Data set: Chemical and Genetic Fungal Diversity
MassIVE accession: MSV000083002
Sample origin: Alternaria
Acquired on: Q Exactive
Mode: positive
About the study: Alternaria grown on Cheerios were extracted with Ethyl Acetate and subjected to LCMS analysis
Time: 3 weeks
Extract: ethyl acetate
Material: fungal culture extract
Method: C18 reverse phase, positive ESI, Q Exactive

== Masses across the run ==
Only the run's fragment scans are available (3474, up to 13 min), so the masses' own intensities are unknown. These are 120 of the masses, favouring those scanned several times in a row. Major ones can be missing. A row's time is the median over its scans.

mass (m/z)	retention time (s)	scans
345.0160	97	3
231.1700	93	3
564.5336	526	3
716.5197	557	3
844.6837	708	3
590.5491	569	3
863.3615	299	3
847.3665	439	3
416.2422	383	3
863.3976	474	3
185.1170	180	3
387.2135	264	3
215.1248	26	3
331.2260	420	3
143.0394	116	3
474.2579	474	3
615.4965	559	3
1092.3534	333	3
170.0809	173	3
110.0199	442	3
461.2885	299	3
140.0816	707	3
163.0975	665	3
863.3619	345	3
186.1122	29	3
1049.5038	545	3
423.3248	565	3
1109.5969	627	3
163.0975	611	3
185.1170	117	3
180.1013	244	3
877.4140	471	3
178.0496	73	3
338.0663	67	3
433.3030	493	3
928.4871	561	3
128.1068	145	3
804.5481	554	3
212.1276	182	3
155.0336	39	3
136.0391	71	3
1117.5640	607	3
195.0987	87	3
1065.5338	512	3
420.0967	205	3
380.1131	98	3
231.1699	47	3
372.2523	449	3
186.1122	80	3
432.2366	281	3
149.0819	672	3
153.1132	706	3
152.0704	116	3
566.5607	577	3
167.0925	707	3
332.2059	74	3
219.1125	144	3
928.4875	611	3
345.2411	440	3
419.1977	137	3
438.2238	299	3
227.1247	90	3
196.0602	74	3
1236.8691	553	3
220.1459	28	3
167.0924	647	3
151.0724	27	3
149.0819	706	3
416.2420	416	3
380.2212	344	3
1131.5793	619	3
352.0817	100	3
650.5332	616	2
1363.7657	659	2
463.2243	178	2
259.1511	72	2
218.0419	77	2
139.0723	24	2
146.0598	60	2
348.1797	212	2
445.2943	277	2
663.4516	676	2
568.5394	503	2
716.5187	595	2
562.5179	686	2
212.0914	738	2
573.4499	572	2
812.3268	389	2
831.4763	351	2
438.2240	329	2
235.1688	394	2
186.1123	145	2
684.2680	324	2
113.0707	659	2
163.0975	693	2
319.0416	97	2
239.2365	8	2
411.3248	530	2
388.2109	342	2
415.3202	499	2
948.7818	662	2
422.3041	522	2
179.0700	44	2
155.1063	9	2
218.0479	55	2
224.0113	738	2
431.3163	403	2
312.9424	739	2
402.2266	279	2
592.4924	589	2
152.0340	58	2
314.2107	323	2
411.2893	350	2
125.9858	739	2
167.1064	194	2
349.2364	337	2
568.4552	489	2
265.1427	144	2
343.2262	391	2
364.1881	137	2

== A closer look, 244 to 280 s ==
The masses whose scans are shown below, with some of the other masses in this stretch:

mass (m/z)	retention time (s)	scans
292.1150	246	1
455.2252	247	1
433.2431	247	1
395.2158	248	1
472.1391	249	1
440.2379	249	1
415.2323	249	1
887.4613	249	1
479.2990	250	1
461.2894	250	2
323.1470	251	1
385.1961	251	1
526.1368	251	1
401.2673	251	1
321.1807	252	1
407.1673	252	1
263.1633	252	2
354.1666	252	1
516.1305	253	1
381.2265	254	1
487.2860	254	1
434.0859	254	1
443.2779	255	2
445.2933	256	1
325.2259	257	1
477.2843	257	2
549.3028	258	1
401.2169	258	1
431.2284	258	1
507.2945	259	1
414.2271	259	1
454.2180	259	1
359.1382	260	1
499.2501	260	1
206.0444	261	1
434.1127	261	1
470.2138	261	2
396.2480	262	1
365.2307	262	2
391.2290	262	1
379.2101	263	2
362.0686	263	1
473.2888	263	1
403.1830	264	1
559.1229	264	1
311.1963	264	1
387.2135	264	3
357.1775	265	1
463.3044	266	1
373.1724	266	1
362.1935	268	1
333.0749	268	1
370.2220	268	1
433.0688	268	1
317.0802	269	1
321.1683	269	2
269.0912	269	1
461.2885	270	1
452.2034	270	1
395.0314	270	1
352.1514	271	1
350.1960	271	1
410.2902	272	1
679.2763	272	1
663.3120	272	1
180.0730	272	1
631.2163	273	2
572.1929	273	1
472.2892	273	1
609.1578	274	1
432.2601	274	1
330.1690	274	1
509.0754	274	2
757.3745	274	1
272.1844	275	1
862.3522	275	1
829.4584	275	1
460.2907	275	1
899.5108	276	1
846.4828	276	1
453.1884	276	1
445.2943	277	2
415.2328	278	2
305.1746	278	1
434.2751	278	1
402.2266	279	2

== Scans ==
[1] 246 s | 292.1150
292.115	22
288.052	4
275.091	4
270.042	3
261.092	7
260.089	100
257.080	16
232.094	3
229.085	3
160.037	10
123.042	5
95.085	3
Likely formula C13H19NO5 ([M+Na]+, ion C13H19NNaO5+).
Annotated peaks:
  123.042 = C5H8NaO2+
  160.037 = C7H7NNaO2+
  260.089 = C12H15NNaO4+
  292.115 = precursor

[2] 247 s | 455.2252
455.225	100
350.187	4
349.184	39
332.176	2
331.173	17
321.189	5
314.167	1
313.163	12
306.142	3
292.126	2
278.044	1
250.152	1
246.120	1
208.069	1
[M+Na]+ of C22H32N4O5; a weak lead is CC(C)CC1NC(=O)C(C)N(C)C(=O)CNC(=O)C(C(O)c2ccccc2)N(C)C1=O or something close to it.
Annotated peaks:
  306.142 = C13H21N3NaO4+
  313.163 = C15H22N4NaO2+
  321.189 = C14H26N4NaO3+
  331.173 = C15H24N4NaO3+
  349.184 = C15H26N4NaO4+
  455.225 = precursor

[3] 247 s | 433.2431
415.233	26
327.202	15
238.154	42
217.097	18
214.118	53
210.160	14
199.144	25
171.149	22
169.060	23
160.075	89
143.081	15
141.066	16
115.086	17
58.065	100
Appears at about the same time as scan 2, and the two masses fit one molecule, C22H32N4O5, as [M+Na]+ there and [M+H]+ here. [M+H]+ of C22H32N4O5; a weak lead is CC(C)CC1NC(=O)C(C)N(C)C(=O)CNC(=O)C(C(O)c2ccccc2)N(C)C1=O or something close to it. Class: Carboxylic acids and derivatives.
Annotated peaks:
  58.065 = C3H8N+
  115.086 = C5H11N2O+
  141.066 = C6H9N2O2+
  143.081 = C6H11N2O2+
  160.075 = C10H10NO+
  169.060 = C7H9N2O3+
  171.149 = C9H19N2O+
  199.144 = C10H19N2O2+
  210.160 = C11H20N3O+
  214.118 = C9H16N3O3+
  217.097 = C12H13N2O2+
  238.154 = C12H20N3O2+
  327.202 = C15H27N4O4+
  415.233 = C22H31N4O4+

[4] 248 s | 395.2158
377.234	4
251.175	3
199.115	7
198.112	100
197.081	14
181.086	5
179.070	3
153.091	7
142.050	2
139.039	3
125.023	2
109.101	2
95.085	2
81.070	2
Tentative composition C20H31N2O6+.
Annotated peaks:
  153.091 = C9H13O2+
  181.086 = C10H13O3+
  197.081 = C10H13O4+
  198.112 = C10H16NO3+

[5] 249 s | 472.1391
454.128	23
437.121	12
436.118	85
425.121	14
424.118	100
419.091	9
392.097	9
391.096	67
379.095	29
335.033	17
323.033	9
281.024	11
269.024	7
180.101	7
Neutral losses: H2O to 454.128, 2 H2O to 436.118.

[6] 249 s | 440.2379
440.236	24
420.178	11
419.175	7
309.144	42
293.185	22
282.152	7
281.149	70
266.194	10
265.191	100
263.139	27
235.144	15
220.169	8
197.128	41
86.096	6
Tentative formulas, best first: C21H34N3O7+, score 0.59. Top candidate: [M+H]+ of C21H33N3O7. Assuming C21H34N3O7+: fragments: 309.144 C15H21N2O5+, 293.185 C16H25N2O3+, 281.149 C14H21N2O4+, 265.191 C15H25N2O2+, 263.139 C14H19N2O3+, 235.144 C13H19N2O2+, 220.169 C14H22NO+, 197.128 C10H17N2O2+, 86.096 C5H12N+.

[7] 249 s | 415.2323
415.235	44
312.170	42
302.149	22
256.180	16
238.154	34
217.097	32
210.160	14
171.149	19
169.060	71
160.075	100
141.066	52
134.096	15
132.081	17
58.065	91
[M+H]+ of C22H30N4O4; a weak lead is Tentoxin, CC(C)CC1NC(=O)C(C)N(C)C(=O)CNC(=O)C(=Cc2ccccc2)N(C)C1=O or something close to it. Class: Carboxylic acids and derivatives.
Annotated peaks:
  58.065 = C3H8N+
  132.081 = C9H10N+
  134.096 = C9H12N+
  141.066 = C6H9N2O2+
  160.075 = C10H10NO+
  169.060 = C7H9N2O3+
  171.149 = C9H19N2O+
  210.160 = C11H20N3O+
  217.097 = C12H13N2O2+
  238.154 = C12H20N3O2+
  256.180 = C16H22N3+
  302.149 = C16H20N3O3+
  312.170 = C18H22N3O2+
  415.235 = precursor

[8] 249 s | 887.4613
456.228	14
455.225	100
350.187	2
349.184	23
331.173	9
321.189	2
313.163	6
Appears at about the same time as scan 2, and together they fit one molecule, C22H32N4O5, as [M+Na]+ there and [2M+Na]+ here. [2M+Na]+ of C22H32N4O5; a weak lead is CC(C)CC1NC(=O)C(C)N(C)C(=O)CNC(=O)C(C(O)c2ccccc2)N(C)C1=O or something close to it. Class: Carboxylic acids and derivatives. This ion alone may not settle the call.

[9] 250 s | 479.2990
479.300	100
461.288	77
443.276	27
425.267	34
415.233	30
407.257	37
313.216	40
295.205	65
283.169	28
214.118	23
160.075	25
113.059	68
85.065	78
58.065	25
Likely formula C27H42O7 ([M+H]+, ion C27H43O7+).
Annotated peaks:
  85.065 = C5H9O+
  113.059 = C6H9O2+
  313.216 = C21H29O2+
  407.257 = C27H35O3+
  425.267 = C27H37O4+
  461.288 = C27H41O6+
  479.300 = precursor

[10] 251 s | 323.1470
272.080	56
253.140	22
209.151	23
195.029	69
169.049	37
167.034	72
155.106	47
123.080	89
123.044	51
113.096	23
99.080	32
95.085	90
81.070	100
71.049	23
Small ions: 169.049 C8H9O4+, 155.106 C9H15O2+, 123.080 C8H11O+, 123.044 C7H7O2+, 113.096 C7H13O+, 99.080 C6H11O+, 95.085 C7H11+, 81.070 C6H9+, 71.049 C4H7O+.

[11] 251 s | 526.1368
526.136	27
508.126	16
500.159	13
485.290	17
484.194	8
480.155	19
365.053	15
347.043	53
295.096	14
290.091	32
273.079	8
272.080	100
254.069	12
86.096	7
Neutral losses: H2O to 508.126. Small ions: 86.096 C5H12N+.

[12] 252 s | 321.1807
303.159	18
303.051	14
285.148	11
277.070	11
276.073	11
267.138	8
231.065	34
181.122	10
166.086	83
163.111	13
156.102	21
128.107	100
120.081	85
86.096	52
Likely formula C17H24N2O4 ([M+H]+, ion C17H25N2O4+). Class: Carboxylic acids and derivatives. This scan alone may not settle the call.
Annotated peaks:
  86.096 = C5H12N+
  120.081 = C8H10N+
  128.107 = C7H14NO+
  156.102 = C8H14NO2+
  163.111 = C11H15O+
  166.086 = C9H12NO2+
  181.122 = C11H17O2+
Possible structures for C17H24N2O4 [M+H]+ (probability):
  CC(=O)NC(CC(C)C)C(=O)NC(Cc1ccccc1)C(=O)O 0.16
  CCC(C)C(NC(C)=O)C(=O)NC(Cc1ccccc1)C(=O)O (in silico) 0.13
  not listed 0.71

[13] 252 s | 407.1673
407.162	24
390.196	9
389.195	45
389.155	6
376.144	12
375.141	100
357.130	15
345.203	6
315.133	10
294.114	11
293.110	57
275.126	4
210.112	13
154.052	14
Tentative composition C19H28NaO8+. This scan alone may not settle the call.

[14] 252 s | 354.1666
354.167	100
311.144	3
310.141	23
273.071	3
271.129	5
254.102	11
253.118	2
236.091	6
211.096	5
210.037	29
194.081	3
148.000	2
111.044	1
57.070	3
Likely formula C19H25NO4 ([M+Na]+, ion C19H25NNaO4+).

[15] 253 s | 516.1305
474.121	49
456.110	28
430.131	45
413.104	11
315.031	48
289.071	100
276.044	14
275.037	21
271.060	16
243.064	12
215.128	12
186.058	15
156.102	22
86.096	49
Tentative formulas, best first: C25H26NO9S+, score 0.57. Assuming C25H26NO9S+: assigned ions: 474.121 C23H24NO8S+, 456.110 C23H22NO7S+, 430.131 C22H24NO6S+, 413.104 C22H21O6S+, 315.031 C16H11O5S+, 289.071 C15H13O6+, 275.037 C14H11O4S+, 271.060 C15H11O5+, 243.064 C14H11O4+, 215.128 C11H19O4+, 186.058 C8H12NO2S+, 156.102 C8H14NO2+, 86.096 C5H12N+. Neutral losses: C2H2O to 474.121, C2H4O2 to 456.110, C3H2O3 to 430.131.

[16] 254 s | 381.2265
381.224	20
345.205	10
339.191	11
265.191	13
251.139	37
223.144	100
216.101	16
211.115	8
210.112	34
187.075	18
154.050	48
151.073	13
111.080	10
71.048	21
Composition C21H33O6+; not identified further. This scan alone may not settle the call. Much of the strong signal is not assigned to this ion.

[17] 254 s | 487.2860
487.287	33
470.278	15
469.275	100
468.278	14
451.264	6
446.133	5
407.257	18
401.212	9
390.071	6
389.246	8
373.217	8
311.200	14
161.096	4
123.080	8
Tentative formulas, best first: C29H43O4S+, score 0.26. Neutral losses: H2O to 469.275. Small ions: 123.080 C8H11O+.

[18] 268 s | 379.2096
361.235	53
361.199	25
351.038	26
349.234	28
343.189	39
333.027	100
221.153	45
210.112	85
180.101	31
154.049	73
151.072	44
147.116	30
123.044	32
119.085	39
Likely formula C21H30O6 ([M+H]+, ion C21H31O6+).

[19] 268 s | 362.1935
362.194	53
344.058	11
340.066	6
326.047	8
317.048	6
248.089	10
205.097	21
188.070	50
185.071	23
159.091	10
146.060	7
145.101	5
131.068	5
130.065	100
Likely formula C18H29NO5 ([M+Na]+, ion C18H29NNaO5+). This scan alone may not settle the call.
Annotated peaks:
  130.065 = C9H8N+
  145.101 = C11H13+
  146.060 = C9H8NO+
  188.070 = C11H10NO2+
  248.089 = C11H15NNaO4+
  362.194 = precursor

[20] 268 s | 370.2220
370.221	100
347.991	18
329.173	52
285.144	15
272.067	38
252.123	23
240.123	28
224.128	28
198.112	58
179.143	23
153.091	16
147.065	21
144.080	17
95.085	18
Tentative composition C19H32NO6+. This scan alone may not settle the call.
Annotated peaks:
  95.085 = C7H11+
  144.080 = C10H10N+
  147.065 = C6H11O4+
  153.091 = C9H13O2+
  179.143 = C12H19O+
  198.112 = C10H16NO3+
  224.128 = C12H18NO3+
  240.123 = C12H18NO4+
  252.123 = C13H18NO4+
  370.221 = precursor

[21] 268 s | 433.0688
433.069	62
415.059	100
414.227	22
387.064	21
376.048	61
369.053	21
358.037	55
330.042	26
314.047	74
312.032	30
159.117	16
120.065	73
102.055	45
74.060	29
Likely formula C19H16N2O8S ([M+H]+, ion C19H17N2O8S+).
Annotated peaks:
  74.060 = C3H8NO+
  102.055 = C4H8NO2+
  312.032 = C16H10NO4S+
  314.047 = C16H12NO4S+
  330.042 = C16H12NO5S+
  358.037 = C17H12NO6S+
  369.053 = C18H13N2O5S+
  376.048 = C17H14NO7S+
  387.064 = C18H15N2O6S+
  415.059 = C19H15N2O7S+
  433.069 = precursor

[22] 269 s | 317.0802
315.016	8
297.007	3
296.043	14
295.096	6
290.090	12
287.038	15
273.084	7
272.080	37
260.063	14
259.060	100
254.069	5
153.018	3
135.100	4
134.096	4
Tentative composition C20H13O4+. This ion alone may not settle the call. Much of the strong signal is not assigned to this ion.

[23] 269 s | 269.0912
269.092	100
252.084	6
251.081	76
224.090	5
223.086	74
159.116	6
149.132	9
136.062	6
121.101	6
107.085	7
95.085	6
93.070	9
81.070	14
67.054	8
Likely formula C15H12N2O3 ([M+H]+, ion C15H13N2O3+).
Annotated peaks:
  67.054 = C5H7+
  93.070 = C7H9+
  223.086 = C14H11N2O+
  251.081 = C15H11N2O2+
  269.092 = precursor
Possible structures for C15H12N2O3 [M+H]+ (probability):
  4-oxo-4-(9H-pyrido[3,4-b]indol-1-yl)butanoic acid, O=C(O)CCC(=O)c1nccc2c1[nH]c1ccccc12 0.43
  4-oxo-4-(9H-pyrido[2,3-b]indol-6-yl)butanoic acid, O=C(O)CCC(=O)c1ccc2[nH]c3ncccc3c2c1 0.05
  not listed 0.52

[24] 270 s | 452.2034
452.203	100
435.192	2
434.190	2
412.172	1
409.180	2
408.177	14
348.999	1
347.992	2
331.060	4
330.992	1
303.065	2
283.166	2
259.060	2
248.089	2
Likely formula C24H31NO6 ([M+Na]+, ion C24H31NNaO6+).
Annotated peaks:
  248.089 = C11H15NNaO4+
  259.060 = C14H11O5+
  283.166 = C17H24NaO2+
  408.177 = C22H27NNaO5+
  412.172 = C21H27NNaO6+
  452.203 = precursor

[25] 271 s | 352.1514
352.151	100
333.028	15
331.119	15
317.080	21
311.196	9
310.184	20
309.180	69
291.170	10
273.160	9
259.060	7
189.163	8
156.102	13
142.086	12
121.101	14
Tentative composition C19H23NNaO4+.

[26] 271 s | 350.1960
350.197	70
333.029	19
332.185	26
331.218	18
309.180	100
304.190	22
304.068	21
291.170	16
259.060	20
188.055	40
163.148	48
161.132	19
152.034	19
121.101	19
Likely formula C19H27NO5 ([M+H]+, ion C19H28NO5+).
Annotated peaks:
  121.101 = C9H13+
  152.034 = C7H6NO3+
  161.132 = C12H17+
  163.148 = C12H19+
  188.055 = C7H10NO5+
  304.190 = C18H26NO3+
  332.185 = C19H26NO4+
  350.197 = precursor

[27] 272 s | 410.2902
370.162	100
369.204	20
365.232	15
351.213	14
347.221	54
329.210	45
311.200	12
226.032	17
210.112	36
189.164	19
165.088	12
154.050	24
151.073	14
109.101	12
Tentative composition C23H40NO5+. This scan alone may not settle the call.
Annotated peaks:
  109.101 = C8H13+
  154.050 = C7H8NO3+
  189.164 = C14H21+
  210.112 = C11H16NO3+
  311.200 = C21H27O2+
  329.210 = C21H29O3+
  347.221 = C21H31O4+
  365.232 = C21H33O5+
Possible structures for C23H36O5 [M+NH4]+ (probability):
  20,22-dihydrodigoxigenin, CC12CCC(O)CC1CCC1C2CC(O)C2(C)C(C3COC(=O)C3)CCC12O 0.10
  not listed 0.90

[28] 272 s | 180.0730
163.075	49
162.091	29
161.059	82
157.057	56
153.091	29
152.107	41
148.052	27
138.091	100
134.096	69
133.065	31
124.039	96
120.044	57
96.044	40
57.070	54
Small ions: 134.096 C9H12N+, 96.044 C5H6NO+, 57.070 C4H9+.

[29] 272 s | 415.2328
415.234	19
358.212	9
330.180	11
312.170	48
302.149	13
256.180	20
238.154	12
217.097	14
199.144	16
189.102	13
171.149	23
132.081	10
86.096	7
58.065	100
[M+H]+, C22H30N4O4, CC(C)CC1NC(=O)C(C)N(C)C(=O)CNC(=O)C(=Cc2ccccc2)N(C)C1=O, Tentoxin [level 2] Isomers are not excluded.
Annotated peaks:
  58.065 = C3H8N+
  86.096 = C5H12N+
  132.081 = C9H10N+
  171.149 = C9H19N2O+
  189.102 = C11H13N2O+
  199.144 = C10H19N2O2+
  217.097 = C12H13N2O2+
  238.154 = C12H20N3O2+
  256.180 = C16H22N3+
  302.149 = C16H20N3O3+
  312.170 = C18H22N3O2+
  330.180 = C18H24N3O3+
  358.212 = C20H28N3O3+
  415.234 = precursor

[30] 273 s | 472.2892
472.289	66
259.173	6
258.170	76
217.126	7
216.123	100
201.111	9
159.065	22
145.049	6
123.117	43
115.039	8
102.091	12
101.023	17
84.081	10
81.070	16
Tentative composition C24H42NO8+. This scan alone may not settle the call.
Annotated peaks:
  81.070 = C6H9+
  84.081 = C5H10N+
  101.023 = C4H5O3+
  102.091 = C5H12NO+
  115.039 = C5H7O3+
  123.117 = C9H15+
  145.049 = C6H9O4+
  159.065 = C7H11O4+
  201.111 = C10H17O4+
  216.123 = C10H18NO4+
  258.170 = C13H24NO4+
  472.289 = precursor

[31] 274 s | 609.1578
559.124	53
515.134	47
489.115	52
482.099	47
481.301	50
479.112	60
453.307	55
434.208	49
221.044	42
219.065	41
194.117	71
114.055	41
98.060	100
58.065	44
Small ions: 114.055 C5H8NO2+, 98.060 C5H8NO+, 58.065 C3H8N+.

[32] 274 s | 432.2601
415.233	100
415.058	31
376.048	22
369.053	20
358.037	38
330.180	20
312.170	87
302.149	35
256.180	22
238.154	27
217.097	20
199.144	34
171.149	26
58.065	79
Elutes with scan 29, and together they fit one molecule, C22H30N4O4, as [M+H]+ there and [M+NH4]+ here. [M+NH4]+ of C22H30N4O4; a weak lead is Tentoxin, CC(C)CC1NC(=O)C(C)N(C)C(=O)CNC(=O)C(=Cc2ccccc2)N(C)C1=O or something close to it. Class: Carboxylic acids and derivatives.
Annotated peaks:
  58.065 = C3H8N+
  171.149 = C9H19N2O+
  199.144 = C10H19N2O2+
  217.097 = C12H13N2O2+
  238.154 = C12H20N3O2+
  256.180 = C16H22N3+
  302.149 = C16H20N3O3+
  312.170 = C18H22N3O2+
  330.180 = C18H24N3O3+
  415.233 = C22H31N4O4+

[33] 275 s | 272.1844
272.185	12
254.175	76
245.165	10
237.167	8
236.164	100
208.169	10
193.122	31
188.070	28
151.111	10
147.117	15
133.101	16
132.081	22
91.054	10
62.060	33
A weak lead: NAE 12:2;O2, C14H25NO4, [M+H]+.
Annotated peaks:
  62.060 = C2H8NO+
  91.054 = C7H7+
  132.081 = C9H10N+
  133.101 = C10H13+
  147.117 = C11H15+
  151.111 = C10H15O+
  193.122 = C12H17O2+
  208.169 = C13H22NO+
  236.164 = C14H22NO2+
  254.175 = C14H24NO3+
  272.185 = precursor

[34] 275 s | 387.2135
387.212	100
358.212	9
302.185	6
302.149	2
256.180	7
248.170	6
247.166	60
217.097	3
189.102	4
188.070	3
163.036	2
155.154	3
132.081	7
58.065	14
Likely formula C21H32O5 ([M+Na]+, ion C21H32NaO5+).
Annotated peaks:
  163.036 = C7H8NaO3+
  247.166 = C14H24NaO2+
  256.180 = C16H25NaO+•
  358.212 = C20H31NaO4+•
  387.212 = precursor
Possible structures for C21H32O5 [M+Na]+ (probability):
  Talarolutin B, CC1CC(=O)C2=C(O1)OC1(C)CCC3C(C)(C)C(O)CC(O)C3(C)C1C2 0.14
  Tricycloalternarene 6a, CC(CCC(O)C(C)(C)O)C1=CCC2(C)OC3=C(CC12)C(=O)CCC3O 0.03
  Tricycloalternarene 6b, CC(CCC(O)C(C)(C)O)C1=CCC2(C)OC3=C(CC12)C(=O)C(O)CC3 0.03
  not listed 0.80

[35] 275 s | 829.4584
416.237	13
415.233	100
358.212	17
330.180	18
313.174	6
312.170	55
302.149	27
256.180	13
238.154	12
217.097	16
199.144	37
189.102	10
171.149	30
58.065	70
Comes out with scan 29, and together they fit one molecule, C22H30N4O4, as [M+H]+ there and [2M+H]+ here. So this ion is probably C44H61N8O8+.
Annotated peaks:
  58.065 = C3H8N+
  171.149 = C9H19N2O+
  189.102 = C11H13N2O+
  199.144 = C10H19N2O2+
  217.097 = C12H13N2O2+
  238.154 = C12H20N3O2+
  256.180 = C16H22N3+
  302.149 = C16H20N3O3+
  312.170 = C18H22N3O2+
  330.180 = C18H24N3O3+
  358.212 = C20H28N3O3+

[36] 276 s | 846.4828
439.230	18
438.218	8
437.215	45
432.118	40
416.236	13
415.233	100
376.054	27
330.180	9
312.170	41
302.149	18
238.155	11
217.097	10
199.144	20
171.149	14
Comes out with scan 29, and the two masses fit one molecule, C22H30N4O4, as [M+H]+ there and [2M+NH4]+ here. [2M+NH4]+ of C22H30N4O4; probably Tentoxin, CC(C)CC1NC(=O)C(C)N(C)C(=O)CNC(=O)C(=Cc2ccccc2)N(C)C1=O or a near isomer. This ion alone may not settle the call.
Annotated peaks:
  171.149 = C9H19N2O+
  199.144 = C10H19N2O2+
  217.097 = C12H13N2O2+
  238.155 = C12H20N3O2+
  302.149 = C16H20N3O3+
  312.170 = C18H22N3O2+
  330.180 = C18H24N3O3+
  432.118 = C23H18N3O6+

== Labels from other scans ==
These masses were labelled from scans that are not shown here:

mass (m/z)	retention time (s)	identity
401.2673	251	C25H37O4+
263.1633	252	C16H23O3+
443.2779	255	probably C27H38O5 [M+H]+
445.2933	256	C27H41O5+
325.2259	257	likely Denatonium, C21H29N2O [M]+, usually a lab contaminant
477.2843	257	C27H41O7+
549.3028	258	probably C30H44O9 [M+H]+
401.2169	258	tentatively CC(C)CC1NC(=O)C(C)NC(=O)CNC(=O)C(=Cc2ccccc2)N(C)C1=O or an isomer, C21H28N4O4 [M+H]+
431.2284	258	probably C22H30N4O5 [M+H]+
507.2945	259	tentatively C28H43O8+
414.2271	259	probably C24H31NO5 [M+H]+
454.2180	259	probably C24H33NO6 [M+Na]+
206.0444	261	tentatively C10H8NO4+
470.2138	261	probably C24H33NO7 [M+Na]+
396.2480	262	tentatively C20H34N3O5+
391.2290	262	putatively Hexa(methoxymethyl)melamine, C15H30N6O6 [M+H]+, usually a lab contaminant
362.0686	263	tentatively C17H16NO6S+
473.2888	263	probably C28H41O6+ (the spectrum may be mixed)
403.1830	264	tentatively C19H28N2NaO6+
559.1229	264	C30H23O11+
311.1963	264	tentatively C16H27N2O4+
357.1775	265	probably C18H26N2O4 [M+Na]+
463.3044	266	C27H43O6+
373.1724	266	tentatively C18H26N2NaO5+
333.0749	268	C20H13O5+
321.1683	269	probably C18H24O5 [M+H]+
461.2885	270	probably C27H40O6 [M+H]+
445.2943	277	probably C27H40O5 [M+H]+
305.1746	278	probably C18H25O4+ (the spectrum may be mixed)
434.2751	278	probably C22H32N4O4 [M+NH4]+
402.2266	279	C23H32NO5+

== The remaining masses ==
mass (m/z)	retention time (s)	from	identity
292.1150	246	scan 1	probably C13H19NO5 [M+Na]+
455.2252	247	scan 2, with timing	probably [M+Na]+ of the molecule that gives 433.2431 (C22H32N4O5)
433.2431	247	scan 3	tentatively CC(C)CC1NC(=O)C(C)N(C)C(=O)CNC(=O)C(C(O)c2ccccc2)N(C)C1=O or an isomer, C22H32N4O5 [M+H]+
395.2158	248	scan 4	tentatively C20H31N2O6+
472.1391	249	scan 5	unlabelled
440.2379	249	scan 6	unlabelled
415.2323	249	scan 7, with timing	tentatively Tentoxin or an isomer, C22H30N4O4 [M+H]+, though it may just be [M+H-H2O]+ of the molecule that gives 433.2431 (C22H32N4O5)
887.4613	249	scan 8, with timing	probably [2M+Na]+ of the molecule that gives 433.2431 (C22H32N4O5)
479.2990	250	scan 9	probably C27H42O7 [M+H]+
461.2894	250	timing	probably [M+H-H2O]+ of the molecule that gives 479.2990 (C27H42O7)
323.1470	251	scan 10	unlabelled
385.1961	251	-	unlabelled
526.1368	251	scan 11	unlabelled
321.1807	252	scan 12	probably C17H24N2O4 [M+H]+
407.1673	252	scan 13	tentatively C19H28NaO8+
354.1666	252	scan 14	probably C19H25NO4 [M+Na]+
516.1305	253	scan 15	unlabelled
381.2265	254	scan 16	probably C21H33O6+ (the spectrum may be mixed)
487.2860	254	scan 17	unlabelled
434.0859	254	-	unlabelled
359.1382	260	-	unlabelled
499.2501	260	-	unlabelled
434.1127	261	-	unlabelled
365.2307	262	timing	probably [M+H]+ of the molecule that gives 387.2135 (C21H32O5)
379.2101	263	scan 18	probably C21H30O6 [M+H]+
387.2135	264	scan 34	probably C21H32O5 [M+Na]+
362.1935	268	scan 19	probably C18H29NO5 [M+Na]+
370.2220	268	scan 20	tentatively C19H32NO6+
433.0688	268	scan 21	probably C19H16N2O8S [M+H]+
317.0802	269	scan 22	tentatively C20H13O4+ (the spectrum may be mixed)
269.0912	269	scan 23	probably C15H12N2O3 [M+H]+
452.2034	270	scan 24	probably C24H31NO6 [M+Na]+
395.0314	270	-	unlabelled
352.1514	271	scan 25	tentatively C19H23NNaO4+
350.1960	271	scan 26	probably C19H27NO5 [M+H]+
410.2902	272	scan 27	tentatively C23H40NO5+
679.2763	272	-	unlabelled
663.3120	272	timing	probably [2M+Na]+ of the molecule that gives 321.1683 (C18H24O5)
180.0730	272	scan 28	unlabelled
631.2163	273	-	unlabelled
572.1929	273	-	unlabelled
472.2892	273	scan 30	tentatively C24H42NO8+
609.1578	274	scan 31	unlabelled
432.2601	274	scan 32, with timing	probably [M+NH4]+ of the molecule that gives 415.2328 (putatively Tentoxin or an isomer)
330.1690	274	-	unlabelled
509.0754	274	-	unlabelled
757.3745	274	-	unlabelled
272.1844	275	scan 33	tentatively NAE 12:2;O2, C14H25NO4 [M+H]+
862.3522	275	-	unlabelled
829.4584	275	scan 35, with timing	probably [2M+H]+ of the molecule that gives 415.2328 (putatively Tentoxin or an isomer)
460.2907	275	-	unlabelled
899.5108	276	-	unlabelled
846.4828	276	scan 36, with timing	probably [2M+NH4]+ of the molecule that gives 415.2328 (putatively Tentoxin or an isomer)
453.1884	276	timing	probably [M+K]+ of the molecule that gives 415.2328 (putatively Tentoxin or an isomer)
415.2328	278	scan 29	putatively Tentoxin or an isomer, C22H30N4O4 [M+H]+

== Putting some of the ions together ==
- At 247 s, 3 masses probably come from one molecule, tentatively CC(C)CC1NC(=O)C(C)N(C)C(=O)CNC(=O)C(C(O)c2ccccc2)N(C)C1=O or an isomer (C22H32N4O5): 433.2431 [M+H]+, 455.2252 [M+Na]+ and 887.4613 [2M+Na]+.
- At 250 s, 2 masses probably come from one molecule, C27H42O7: 479.2990 [M+H]+ and 461.2894 [M+H-H2O]+.
- At 264 s, 2 masses probably come from one molecule, C21H32O5: 387.2135 [M+Na]+ and 365.2307 [M+H]+.
- At 269 s, 2 masses probably come from one molecule, C18H24O5: 321.1683 [M+H]+ and 663.3120 [2M+Na]+.
- At 278 s, 5 masses probably come from one molecule, putatively Tentoxin or an isomer (C22H30N4O4): 415.2328 [M+H]+, 432.2601 [M+NH4]+, 453.1884 [M+K]+, 829.4584 [2M+H]+ and 846.4828 [2M+NH4]+.